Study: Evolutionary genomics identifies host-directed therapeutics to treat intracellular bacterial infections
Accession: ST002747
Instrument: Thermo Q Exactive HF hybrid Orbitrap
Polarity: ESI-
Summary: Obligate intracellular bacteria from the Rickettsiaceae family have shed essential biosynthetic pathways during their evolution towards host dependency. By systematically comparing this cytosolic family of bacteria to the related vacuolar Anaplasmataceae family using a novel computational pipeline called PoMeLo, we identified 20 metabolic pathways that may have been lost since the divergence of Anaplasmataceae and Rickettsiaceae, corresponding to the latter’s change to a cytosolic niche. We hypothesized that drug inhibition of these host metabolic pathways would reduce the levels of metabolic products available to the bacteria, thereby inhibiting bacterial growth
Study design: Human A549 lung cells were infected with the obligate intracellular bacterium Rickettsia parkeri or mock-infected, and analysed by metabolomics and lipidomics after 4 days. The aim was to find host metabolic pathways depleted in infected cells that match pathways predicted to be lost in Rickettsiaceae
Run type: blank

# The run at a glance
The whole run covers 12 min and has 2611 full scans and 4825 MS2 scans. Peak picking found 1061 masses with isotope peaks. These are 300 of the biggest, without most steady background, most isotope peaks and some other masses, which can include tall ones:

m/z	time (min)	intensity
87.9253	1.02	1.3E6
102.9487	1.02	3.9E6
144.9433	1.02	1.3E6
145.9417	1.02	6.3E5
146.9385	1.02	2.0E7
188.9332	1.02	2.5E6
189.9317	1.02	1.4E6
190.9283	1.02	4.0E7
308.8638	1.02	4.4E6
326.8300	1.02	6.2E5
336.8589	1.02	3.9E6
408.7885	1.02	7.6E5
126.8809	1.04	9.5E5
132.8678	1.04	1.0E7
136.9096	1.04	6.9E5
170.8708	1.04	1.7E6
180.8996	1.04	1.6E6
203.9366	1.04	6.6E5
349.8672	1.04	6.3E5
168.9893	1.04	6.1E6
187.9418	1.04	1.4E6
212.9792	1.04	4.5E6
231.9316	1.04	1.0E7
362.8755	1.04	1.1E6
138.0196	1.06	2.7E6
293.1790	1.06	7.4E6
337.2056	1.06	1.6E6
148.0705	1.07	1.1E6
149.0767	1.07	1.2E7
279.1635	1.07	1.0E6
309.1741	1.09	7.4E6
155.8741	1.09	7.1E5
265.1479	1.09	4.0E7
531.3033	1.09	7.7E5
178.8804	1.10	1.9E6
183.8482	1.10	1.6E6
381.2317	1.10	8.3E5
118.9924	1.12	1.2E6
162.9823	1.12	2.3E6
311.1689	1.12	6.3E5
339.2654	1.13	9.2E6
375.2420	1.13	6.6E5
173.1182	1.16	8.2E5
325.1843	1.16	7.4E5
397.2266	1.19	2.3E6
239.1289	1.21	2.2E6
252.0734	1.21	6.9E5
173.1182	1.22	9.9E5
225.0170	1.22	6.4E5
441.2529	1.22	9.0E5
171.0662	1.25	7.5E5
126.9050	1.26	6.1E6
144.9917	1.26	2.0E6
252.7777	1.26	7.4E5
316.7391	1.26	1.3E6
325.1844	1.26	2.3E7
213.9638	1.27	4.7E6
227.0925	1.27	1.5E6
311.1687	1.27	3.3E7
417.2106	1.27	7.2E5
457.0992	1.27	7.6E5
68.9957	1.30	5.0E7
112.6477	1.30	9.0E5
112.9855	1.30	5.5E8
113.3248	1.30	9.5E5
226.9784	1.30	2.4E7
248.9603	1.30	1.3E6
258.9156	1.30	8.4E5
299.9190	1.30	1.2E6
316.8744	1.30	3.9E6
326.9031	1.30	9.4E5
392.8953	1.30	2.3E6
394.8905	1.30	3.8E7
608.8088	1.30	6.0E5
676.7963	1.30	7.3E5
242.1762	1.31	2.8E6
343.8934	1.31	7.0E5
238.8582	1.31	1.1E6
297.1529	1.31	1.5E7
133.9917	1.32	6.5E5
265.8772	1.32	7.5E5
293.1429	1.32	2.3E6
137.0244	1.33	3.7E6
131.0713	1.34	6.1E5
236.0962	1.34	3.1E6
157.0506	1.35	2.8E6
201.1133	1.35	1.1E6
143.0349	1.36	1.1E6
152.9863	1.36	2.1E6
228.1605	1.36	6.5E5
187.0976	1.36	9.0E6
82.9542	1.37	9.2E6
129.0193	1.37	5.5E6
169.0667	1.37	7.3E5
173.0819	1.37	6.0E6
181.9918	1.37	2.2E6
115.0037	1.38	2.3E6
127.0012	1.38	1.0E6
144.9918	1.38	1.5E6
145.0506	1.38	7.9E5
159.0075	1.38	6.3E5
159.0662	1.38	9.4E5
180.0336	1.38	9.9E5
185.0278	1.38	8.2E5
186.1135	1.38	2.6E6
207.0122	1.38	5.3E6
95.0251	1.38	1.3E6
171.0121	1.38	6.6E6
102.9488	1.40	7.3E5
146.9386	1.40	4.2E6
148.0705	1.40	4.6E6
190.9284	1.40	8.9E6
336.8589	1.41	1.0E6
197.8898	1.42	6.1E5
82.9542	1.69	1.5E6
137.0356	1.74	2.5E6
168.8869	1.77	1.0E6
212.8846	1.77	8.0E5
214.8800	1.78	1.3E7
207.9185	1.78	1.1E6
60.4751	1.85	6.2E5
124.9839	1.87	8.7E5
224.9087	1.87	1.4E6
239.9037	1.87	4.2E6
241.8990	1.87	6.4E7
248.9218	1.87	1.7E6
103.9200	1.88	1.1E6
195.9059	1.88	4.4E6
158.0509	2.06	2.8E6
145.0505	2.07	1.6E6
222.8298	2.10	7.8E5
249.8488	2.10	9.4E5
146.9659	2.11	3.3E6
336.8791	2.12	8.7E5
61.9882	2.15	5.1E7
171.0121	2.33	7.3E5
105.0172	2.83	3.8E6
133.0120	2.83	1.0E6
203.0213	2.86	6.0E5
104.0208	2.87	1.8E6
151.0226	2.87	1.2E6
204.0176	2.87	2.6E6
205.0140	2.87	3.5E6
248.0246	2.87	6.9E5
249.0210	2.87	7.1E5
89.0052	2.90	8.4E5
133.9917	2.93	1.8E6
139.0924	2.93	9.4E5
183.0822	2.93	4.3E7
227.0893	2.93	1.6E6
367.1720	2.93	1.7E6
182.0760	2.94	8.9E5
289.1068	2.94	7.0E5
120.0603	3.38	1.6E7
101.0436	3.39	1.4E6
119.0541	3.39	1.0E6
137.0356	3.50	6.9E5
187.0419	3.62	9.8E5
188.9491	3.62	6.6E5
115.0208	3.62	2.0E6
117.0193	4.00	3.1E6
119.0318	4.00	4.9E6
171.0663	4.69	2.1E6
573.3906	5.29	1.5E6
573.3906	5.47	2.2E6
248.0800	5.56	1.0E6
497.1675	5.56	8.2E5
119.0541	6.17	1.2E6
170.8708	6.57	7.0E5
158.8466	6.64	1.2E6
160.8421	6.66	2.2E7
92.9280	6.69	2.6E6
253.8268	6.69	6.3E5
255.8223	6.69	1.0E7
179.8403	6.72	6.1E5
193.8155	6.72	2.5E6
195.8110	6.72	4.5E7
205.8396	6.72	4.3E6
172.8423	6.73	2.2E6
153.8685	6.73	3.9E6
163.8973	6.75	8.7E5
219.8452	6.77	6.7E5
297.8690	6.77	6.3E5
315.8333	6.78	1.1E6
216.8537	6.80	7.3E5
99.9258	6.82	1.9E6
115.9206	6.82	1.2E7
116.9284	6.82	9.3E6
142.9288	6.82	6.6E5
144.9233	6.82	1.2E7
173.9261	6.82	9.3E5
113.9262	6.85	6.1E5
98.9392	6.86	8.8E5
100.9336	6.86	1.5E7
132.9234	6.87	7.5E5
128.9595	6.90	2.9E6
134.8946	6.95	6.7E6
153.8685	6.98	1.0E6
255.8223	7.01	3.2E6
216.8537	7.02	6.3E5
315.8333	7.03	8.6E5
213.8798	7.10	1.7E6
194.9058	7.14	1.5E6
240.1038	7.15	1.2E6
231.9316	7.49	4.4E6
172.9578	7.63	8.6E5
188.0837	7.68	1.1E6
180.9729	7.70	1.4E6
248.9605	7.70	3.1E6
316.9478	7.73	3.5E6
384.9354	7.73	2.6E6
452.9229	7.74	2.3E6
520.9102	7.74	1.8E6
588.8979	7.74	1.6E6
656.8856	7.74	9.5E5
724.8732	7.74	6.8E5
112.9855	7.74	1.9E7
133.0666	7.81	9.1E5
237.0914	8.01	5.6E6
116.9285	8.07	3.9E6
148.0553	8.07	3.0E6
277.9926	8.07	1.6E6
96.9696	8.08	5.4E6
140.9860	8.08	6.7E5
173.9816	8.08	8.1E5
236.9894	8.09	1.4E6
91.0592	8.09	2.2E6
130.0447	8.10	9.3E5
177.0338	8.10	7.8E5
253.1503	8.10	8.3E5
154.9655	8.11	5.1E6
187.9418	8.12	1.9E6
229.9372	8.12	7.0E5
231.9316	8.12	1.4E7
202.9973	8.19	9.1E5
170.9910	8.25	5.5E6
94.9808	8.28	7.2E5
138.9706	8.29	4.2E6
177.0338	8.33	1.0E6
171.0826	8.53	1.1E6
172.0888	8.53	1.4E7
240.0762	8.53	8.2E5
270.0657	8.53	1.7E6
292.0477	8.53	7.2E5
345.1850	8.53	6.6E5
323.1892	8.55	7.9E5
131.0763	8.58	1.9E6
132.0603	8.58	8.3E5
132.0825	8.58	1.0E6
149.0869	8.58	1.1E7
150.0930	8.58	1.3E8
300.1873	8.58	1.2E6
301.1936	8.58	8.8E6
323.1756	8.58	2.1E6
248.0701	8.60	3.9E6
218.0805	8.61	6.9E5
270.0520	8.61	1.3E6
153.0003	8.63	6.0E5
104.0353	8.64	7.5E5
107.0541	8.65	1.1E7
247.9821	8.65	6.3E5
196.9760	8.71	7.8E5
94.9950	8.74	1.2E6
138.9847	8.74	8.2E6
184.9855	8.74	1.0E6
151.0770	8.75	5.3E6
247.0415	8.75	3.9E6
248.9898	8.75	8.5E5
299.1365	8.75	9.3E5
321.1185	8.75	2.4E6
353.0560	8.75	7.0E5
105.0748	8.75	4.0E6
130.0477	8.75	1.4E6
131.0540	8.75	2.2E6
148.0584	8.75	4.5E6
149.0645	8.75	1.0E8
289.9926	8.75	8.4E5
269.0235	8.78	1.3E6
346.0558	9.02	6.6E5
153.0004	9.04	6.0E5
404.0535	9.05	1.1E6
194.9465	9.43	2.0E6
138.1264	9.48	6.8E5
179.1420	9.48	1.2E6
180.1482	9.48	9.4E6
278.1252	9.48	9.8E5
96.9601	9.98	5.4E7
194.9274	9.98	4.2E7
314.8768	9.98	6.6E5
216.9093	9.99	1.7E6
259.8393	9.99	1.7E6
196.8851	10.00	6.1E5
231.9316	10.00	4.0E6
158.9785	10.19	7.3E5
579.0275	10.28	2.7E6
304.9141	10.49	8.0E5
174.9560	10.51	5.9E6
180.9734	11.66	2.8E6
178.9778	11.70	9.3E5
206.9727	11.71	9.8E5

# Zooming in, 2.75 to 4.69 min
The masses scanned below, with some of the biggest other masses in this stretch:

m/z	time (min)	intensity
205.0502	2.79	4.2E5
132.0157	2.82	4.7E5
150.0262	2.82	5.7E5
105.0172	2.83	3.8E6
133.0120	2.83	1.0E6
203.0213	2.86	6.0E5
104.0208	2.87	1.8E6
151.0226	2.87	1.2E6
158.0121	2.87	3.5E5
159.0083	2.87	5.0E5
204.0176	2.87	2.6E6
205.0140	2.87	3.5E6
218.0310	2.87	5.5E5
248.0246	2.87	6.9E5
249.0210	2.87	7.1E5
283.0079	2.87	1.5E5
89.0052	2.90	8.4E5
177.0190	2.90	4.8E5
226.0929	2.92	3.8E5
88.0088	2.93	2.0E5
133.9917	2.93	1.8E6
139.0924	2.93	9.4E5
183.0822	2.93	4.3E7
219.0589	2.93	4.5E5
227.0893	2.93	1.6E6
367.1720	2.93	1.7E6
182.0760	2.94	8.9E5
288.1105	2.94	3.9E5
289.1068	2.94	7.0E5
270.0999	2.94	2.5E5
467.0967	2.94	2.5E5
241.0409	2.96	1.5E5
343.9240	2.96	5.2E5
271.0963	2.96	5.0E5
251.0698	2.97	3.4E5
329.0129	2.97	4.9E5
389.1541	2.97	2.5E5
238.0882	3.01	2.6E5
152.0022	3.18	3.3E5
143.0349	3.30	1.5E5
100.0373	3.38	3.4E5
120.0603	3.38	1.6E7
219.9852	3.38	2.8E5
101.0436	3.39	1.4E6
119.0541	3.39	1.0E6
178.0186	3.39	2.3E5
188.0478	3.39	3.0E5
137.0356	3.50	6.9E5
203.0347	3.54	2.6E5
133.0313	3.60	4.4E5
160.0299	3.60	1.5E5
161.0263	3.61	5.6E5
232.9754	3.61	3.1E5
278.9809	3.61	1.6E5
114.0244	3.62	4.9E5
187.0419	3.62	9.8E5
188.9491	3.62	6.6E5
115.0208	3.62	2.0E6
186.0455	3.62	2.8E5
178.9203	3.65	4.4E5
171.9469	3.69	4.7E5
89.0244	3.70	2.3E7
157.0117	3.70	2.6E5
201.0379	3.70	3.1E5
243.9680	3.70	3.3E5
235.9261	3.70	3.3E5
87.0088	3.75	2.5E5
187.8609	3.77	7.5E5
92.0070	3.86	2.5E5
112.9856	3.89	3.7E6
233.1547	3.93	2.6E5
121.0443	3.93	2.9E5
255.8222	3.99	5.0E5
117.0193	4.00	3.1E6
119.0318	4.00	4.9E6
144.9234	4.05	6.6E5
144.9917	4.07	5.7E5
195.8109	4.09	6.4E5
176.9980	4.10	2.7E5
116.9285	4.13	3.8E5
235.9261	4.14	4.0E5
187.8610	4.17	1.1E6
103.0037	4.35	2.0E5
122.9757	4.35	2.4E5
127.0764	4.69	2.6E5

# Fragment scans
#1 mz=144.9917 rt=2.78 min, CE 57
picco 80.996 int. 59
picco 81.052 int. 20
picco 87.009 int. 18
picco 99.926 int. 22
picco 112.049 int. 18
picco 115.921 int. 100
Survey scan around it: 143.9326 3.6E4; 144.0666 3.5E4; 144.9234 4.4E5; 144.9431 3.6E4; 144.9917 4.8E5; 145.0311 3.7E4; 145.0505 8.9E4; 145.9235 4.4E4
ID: Ion formula probably C3HF4O2-. A better scan would help confirm this. Some main peaks are unassigned, so the spectrum may be mixed. The spectrum may be mixed.

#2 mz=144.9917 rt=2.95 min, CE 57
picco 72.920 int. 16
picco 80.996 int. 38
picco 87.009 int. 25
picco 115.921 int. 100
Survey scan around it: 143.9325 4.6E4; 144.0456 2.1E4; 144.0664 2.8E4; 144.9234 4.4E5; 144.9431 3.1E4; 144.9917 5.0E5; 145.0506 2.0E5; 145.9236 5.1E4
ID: Ion formula probably C3HF4O2-. A better scan would help confirm this. Some main peaks are unassigned, so the spectrum may be mixed. The spectrum may be mixed.

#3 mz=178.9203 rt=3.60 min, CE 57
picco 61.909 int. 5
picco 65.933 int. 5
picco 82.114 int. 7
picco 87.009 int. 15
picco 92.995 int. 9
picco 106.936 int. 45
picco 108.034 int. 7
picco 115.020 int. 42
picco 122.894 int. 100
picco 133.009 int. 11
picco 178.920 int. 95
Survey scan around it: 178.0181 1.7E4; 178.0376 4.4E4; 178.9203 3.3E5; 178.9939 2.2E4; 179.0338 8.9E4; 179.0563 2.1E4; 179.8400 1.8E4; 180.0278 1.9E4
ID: Reads as inorganic or metal-containing ion.

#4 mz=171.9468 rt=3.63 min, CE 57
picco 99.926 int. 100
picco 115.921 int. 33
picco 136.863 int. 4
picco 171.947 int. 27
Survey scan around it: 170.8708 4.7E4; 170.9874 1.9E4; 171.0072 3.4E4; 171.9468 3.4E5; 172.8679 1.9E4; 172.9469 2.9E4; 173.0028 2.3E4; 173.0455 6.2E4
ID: Reads as inorganic or metal-containing ion.

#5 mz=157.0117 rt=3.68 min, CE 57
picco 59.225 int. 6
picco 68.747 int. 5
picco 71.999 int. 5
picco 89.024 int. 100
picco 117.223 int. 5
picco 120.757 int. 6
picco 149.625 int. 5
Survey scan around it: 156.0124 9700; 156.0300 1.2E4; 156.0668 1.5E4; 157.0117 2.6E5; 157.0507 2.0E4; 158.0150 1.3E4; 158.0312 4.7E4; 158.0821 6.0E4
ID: Ion formula probably C4H6NaO5-. Another ion of the same compound would help confirm this.
Peak formulas, by exact mass:
  89.024 C3H5O3- loss of CHNaO2

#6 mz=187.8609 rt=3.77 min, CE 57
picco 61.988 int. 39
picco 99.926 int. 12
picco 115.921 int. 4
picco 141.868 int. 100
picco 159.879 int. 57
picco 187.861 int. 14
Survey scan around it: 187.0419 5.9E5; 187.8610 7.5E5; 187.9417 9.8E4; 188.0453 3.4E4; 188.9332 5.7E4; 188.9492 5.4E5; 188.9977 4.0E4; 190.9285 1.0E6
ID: Reads as inorganic or metal-containing ion.

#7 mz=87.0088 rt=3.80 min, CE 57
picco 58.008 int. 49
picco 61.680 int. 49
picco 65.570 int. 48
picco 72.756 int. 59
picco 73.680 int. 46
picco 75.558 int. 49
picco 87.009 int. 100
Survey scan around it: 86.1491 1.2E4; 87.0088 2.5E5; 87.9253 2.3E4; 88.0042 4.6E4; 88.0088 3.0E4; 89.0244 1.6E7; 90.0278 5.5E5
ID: Ion formula C3H3O3-; adduct and structure open. A better scan would help confirm this. Some main peaks are unassigned, so the spectrum may be mixed.

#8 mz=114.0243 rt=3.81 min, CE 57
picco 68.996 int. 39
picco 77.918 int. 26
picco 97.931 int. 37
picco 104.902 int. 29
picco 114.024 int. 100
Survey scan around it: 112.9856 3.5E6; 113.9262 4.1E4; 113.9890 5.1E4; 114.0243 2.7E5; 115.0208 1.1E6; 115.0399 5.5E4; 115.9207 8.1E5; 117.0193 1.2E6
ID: Reads as inorganic or metal-containing ion.

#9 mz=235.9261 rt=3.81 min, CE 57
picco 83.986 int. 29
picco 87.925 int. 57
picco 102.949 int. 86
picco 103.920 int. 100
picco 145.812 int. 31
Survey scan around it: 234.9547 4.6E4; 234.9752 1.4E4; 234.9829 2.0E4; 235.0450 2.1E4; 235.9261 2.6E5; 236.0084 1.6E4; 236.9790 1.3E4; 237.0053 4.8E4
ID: Reads as inorganic or metal-containing ion.

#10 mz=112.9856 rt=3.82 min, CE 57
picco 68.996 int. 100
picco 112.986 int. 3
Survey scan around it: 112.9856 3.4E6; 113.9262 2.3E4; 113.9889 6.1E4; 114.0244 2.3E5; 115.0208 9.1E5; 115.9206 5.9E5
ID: Ion formula probably C2H2NaO4-. Another ion of the same compound would help confirm this.
Peak formulas, by exact mass:
  112.986 C2H2NaO4- precursor
  68.996 CH2NaO2- loss of CO2

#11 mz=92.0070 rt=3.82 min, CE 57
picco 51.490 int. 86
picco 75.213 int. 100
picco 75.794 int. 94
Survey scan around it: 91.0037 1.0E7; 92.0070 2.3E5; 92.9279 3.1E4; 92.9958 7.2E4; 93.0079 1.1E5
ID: Ion formula probably C2H3O4-. The selected precursor is its M+1 isotope peak.

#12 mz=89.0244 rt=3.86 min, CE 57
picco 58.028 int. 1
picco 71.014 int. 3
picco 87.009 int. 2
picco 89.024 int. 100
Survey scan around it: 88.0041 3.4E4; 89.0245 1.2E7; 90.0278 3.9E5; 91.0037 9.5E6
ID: Likely formula C3H6O3 ([M-H]-, ion C3H5O3-).
Peak formulas, by exact mass:
  89.024 C3H5O3- precursor
  71.014 C3H3O2- loss of H2O
Chance of each structure for C3H6O3 [M-H]-:
  Dihydroxyacetone, O=C(CO)CO, p=0.34
  1,1-dihydroxypropan-2-one, CC(=O)C(O)O, p=0.11
  prop-2-ene-1,1,2-triol, C=C(O)C(O)O, p=0.08
  Lactic acid, CC(O)C(=O)O, p=0.07
  Methoxyacetic acid, COCC(=O)O, p=0.04
  none of these, p=0.36

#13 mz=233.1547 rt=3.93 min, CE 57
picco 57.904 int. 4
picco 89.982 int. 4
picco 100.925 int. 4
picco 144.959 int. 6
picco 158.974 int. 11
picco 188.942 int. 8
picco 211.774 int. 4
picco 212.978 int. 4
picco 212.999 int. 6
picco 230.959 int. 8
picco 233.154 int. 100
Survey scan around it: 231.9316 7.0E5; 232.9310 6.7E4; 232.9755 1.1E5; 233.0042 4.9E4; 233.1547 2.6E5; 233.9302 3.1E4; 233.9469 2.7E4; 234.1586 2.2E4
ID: Ion formula probably C15H21O2-. A better scan would help confirm this.

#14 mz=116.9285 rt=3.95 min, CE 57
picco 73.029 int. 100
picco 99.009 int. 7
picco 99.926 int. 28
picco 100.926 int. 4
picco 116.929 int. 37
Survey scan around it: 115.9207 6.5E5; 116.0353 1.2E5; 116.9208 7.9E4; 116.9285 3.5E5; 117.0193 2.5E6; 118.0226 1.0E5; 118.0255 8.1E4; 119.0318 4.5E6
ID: No annotation. The spectrum may be mixed.

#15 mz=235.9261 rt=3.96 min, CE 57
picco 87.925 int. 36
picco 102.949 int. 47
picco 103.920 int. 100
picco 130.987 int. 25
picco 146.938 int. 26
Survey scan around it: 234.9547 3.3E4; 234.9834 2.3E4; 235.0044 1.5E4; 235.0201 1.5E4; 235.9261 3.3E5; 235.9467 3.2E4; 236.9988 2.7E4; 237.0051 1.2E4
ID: Reads as inorganic or metal-containing ion.

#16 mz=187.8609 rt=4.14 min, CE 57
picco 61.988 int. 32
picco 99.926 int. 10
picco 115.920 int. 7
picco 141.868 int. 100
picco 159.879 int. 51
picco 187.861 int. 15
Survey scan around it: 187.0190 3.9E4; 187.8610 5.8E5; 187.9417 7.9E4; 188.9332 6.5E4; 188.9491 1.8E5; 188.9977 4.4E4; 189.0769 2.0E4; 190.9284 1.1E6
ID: Reads as inorganic or metal-containing ion.

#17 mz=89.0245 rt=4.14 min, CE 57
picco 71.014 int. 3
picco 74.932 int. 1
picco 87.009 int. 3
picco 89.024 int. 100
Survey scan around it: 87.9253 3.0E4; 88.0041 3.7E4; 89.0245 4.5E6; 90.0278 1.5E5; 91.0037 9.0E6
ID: Likely formula C3H6O3 ([M-H]-, ion C3H5O3-).

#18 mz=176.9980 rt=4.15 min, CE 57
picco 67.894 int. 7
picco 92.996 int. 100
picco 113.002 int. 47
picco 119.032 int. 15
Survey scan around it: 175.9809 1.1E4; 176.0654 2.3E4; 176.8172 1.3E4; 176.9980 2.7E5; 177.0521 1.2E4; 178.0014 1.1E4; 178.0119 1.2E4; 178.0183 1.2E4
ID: Ion formula probably C4H2F5O2-.
Peak formulas, by exact mass:
  113.002 C3HF4- loss of CHFO2
  92.996 C3F3- loss of CH2F2O2

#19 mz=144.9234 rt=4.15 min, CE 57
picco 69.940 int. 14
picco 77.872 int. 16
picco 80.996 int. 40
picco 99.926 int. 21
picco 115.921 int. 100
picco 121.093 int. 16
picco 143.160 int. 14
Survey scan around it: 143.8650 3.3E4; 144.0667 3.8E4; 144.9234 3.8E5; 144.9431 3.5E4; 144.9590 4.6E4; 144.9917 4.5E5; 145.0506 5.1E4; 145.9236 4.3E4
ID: Likely iron adduct ion: FeC2HO4-. A better scan would help confirm this. The spectrum may be mixed.

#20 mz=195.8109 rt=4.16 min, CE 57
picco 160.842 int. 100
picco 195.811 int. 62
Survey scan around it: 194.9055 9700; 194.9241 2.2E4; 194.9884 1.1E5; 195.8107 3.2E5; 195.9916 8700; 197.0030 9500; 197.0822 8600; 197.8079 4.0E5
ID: Reads as inorganic or metal-containing ion. A better scan would help confirm this.

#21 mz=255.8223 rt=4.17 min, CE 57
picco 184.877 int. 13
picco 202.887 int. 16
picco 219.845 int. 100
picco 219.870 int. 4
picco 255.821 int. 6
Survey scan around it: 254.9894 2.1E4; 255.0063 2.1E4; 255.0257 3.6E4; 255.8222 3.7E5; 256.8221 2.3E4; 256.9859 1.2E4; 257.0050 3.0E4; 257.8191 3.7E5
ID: Reads as inorganic or metal-containing ion.

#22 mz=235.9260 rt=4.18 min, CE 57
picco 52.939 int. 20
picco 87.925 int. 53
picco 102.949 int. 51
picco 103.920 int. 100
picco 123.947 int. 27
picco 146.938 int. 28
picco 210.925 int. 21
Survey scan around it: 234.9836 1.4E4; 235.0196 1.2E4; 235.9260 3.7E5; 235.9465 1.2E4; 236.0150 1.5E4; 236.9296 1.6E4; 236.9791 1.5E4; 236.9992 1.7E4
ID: Reads as inorganic or metal-containing ion.

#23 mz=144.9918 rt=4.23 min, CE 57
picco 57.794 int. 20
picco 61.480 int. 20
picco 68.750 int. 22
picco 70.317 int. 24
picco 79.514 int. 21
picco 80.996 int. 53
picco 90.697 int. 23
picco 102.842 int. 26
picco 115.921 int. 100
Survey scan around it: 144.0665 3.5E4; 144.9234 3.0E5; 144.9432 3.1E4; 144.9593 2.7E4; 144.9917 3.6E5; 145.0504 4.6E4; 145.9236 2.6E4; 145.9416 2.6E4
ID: Ion formula probably C3HF4O2-. Some main peaks are unassigned, so the spectrum may be mixed. The spectrum may be mixed.

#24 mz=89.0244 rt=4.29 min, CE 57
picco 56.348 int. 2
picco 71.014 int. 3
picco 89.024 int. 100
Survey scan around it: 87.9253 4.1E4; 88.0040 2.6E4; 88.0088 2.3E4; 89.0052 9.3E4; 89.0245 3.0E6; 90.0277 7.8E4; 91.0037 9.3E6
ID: Likely formula C3H6O3 ([M-H]-, ion C3H5O3-). A better scan would help confirm this.
Peak formulas, by exact mass:
  89.024 C3H5O3- precursor
  71.014 C3H3O2- loss of H2O
Chance of each structure for C3H6O3 [M-H]-:
  1,1-dihydroxypropan-2-one, CC(=O)C(O)O, p=0.18
  Dihydroxyacetone, O=C(CO)CO, p=0.10
  Lactic acid, CC(O)C(=O)O, p=0.10
  Methoxyacetic acid, COCC(=O)O, p=0.05
  none of these, p=0.57

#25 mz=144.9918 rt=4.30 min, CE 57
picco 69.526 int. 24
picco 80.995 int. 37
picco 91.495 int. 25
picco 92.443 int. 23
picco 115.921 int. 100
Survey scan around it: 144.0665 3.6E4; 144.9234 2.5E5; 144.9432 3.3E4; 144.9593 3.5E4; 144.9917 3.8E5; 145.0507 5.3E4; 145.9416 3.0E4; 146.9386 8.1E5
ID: Ion formula probably C3HF4O2-. Some main peaks are unassigned, so the spectrum may be mixed. The spectrum may be mixed.

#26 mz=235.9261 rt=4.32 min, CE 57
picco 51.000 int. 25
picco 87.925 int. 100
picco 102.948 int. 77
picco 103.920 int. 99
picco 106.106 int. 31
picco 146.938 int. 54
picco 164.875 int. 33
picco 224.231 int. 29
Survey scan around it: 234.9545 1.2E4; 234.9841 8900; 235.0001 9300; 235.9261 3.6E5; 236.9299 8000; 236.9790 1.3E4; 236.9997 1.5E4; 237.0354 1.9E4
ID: Reads as inorganic or metal-containing ion.

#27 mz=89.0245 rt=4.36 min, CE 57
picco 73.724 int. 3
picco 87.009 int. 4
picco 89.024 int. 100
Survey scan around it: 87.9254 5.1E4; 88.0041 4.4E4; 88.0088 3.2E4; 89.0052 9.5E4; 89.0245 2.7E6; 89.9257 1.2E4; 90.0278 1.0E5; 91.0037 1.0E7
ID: Ion formula C3H5O3-; adduct and structure open. A better scan would help confirm this.

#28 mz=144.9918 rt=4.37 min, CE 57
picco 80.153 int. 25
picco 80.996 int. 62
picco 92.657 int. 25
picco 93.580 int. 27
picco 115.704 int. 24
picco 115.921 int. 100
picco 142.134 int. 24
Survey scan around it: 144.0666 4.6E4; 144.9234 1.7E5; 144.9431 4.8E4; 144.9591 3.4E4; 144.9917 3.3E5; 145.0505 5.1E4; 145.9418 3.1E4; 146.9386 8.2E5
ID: Likely formula C3H2F4O2 ([M-H]-, ion C3HF4O2-). Some main peaks are unassigned, so the spectrum may be mixed.

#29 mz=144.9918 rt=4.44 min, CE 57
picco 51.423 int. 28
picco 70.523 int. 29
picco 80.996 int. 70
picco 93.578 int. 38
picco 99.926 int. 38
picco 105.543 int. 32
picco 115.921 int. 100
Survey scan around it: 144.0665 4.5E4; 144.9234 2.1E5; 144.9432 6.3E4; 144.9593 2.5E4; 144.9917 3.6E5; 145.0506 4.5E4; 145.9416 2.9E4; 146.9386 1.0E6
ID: Ion formula probably C3HF4O2-. A better scan would help confirm this. Some main peaks are unassigned, so the spectrum may be mixed. The spectrum may be mixed.

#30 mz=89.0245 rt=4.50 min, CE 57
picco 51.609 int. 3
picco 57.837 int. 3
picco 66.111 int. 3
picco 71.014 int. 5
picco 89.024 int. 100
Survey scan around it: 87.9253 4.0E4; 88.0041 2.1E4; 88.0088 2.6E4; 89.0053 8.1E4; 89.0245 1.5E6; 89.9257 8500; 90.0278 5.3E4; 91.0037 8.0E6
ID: Ion formula C3H5O3-; adduct and structure open. A better scan would help confirm this.

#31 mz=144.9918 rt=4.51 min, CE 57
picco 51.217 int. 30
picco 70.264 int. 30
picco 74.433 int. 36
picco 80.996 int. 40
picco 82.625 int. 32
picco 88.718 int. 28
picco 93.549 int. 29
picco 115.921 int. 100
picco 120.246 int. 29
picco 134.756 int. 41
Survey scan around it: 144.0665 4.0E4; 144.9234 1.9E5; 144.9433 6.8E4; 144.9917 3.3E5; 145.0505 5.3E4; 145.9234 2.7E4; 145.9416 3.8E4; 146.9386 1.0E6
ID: Ion formula probably C3HF4O2-. Some main peaks are unassigned, so the spectrum may be mixed. The spectrum may be mixed.

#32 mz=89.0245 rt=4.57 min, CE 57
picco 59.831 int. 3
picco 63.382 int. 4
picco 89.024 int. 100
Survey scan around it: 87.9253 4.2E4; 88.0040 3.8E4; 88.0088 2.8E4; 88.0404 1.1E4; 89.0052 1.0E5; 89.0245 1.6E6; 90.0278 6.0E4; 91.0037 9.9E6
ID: Ion formula C3H5O3-; adduct and structure open. A better scan would help confirm this.

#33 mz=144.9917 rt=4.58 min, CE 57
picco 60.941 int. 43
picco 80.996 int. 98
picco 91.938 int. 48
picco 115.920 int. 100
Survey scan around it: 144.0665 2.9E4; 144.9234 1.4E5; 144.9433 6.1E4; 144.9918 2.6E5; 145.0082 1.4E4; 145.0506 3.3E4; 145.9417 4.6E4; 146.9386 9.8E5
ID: Ion formula probably C3HF4O2-. Some main peaks are unassigned, so the spectrum may be mixed.

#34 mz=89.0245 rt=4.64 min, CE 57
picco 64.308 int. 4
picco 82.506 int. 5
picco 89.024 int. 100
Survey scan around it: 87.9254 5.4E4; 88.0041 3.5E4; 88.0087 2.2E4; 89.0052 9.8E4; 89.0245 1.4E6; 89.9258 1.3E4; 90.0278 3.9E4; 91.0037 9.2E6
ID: Ion formula C3H5O3-; adduct and structure open. A better scan would help confirm this.

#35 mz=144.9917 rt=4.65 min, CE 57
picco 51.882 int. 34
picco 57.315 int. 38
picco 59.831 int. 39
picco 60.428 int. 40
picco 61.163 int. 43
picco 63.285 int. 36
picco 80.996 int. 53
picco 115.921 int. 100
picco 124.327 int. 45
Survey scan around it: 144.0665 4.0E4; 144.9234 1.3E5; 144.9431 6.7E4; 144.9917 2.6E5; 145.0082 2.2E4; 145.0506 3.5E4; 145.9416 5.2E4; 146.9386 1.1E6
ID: Ion formula probably C3HF4O2-. Some main peaks are unassigned, so the spectrum may be mixed. The spectrum may be mixed.

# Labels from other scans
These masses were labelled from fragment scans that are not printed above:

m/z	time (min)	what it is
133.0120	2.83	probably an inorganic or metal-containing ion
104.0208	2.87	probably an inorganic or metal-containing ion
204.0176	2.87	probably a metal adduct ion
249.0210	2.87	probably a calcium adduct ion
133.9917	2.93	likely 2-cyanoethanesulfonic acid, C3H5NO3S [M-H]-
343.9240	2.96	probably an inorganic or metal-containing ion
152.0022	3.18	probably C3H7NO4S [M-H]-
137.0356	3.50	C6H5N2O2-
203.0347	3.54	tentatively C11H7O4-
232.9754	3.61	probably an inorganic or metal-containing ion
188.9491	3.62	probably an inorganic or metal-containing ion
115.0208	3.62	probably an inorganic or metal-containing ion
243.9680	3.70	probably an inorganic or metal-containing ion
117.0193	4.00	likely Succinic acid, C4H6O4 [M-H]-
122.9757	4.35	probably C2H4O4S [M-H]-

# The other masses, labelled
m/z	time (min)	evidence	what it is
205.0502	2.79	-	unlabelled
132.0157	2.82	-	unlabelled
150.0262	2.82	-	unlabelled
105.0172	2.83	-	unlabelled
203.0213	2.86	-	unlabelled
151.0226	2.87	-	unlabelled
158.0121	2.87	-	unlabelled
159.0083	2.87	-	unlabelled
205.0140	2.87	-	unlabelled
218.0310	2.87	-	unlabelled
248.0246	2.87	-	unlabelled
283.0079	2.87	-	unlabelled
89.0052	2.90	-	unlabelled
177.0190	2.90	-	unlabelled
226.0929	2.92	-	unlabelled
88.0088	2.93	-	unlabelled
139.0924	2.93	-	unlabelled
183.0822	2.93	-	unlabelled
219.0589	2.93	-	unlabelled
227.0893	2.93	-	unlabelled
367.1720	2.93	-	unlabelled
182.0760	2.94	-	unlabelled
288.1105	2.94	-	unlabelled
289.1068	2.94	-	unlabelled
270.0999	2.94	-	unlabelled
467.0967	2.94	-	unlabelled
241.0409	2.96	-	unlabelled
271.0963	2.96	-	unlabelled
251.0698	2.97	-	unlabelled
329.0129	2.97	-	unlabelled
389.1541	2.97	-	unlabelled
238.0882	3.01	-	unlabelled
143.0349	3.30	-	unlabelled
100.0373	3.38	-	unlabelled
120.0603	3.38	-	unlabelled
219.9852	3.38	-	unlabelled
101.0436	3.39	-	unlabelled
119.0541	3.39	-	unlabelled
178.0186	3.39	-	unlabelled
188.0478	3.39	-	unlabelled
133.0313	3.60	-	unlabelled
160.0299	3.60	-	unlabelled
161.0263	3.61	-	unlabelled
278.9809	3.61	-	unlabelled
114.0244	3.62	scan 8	probably an inorganic or metal-containing ion
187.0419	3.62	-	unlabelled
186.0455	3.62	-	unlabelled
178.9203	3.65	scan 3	probably an inorganic or metal-containing ion
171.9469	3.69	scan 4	probably an inorganic or metal-containing ion
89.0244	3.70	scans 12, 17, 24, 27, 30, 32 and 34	probably C3H6O3 [M-H]-
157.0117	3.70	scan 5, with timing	probably [M-H+HCOONa]- of the molecule that gives 89.0244 (C3H6O3)
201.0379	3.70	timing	probably [2M+Na-2H]- of the molecule that gives 89.0244 (C3H6O3)
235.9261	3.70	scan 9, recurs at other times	probably an inorganic or metal-containing ion (perhaps background, or a peak's tail)
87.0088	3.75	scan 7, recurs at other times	probably C3H3O3- (the spectrum may be mixed) (perhaps background, or a peak's tail)
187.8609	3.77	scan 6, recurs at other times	probably an inorganic or metal-containing ion (perhaps background, or a peak's tail)
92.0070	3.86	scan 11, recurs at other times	perhaps an isotope peak of C2H3O4- (perhaps background, or a peak's tail)
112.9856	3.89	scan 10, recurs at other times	tentatively C2H2NaO4- (perhaps background, or a peak's tail)
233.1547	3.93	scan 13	tentatively C15H21O2-
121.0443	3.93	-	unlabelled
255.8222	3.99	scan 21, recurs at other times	probably an inorganic or metal-containing ion (perhaps background, or a peak's tail)
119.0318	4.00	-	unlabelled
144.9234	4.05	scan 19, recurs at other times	probably an iron adduct ion (perhaps background, or a peak's tail)
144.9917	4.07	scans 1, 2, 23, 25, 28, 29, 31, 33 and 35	probably C3H2F4O2 [M-H]- (the spectrum may be mixed)
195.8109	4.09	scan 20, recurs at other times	probably an inorganic or metal-containing ion (perhaps background, or a peak's tail)
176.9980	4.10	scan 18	tentatively C4H2F5O2-
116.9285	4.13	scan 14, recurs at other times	unlabelled (perhaps background, or a peak's tail)
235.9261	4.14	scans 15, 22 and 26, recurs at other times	probably an inorganic or metal-containing ion (perhaps background, or a peak's tail)
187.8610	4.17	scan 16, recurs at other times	probably an inorganic or metal-containing ion (perhaps background, or a peak's tail)
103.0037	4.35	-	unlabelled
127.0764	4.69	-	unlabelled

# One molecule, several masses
- At 3.70 min, 3 masses probably come from one molecule, C3H6O3: 89.0244 [M-H]-, 157.0117 [M-H+HCOONa]- and 201.0379 [2M+Na-2H]-.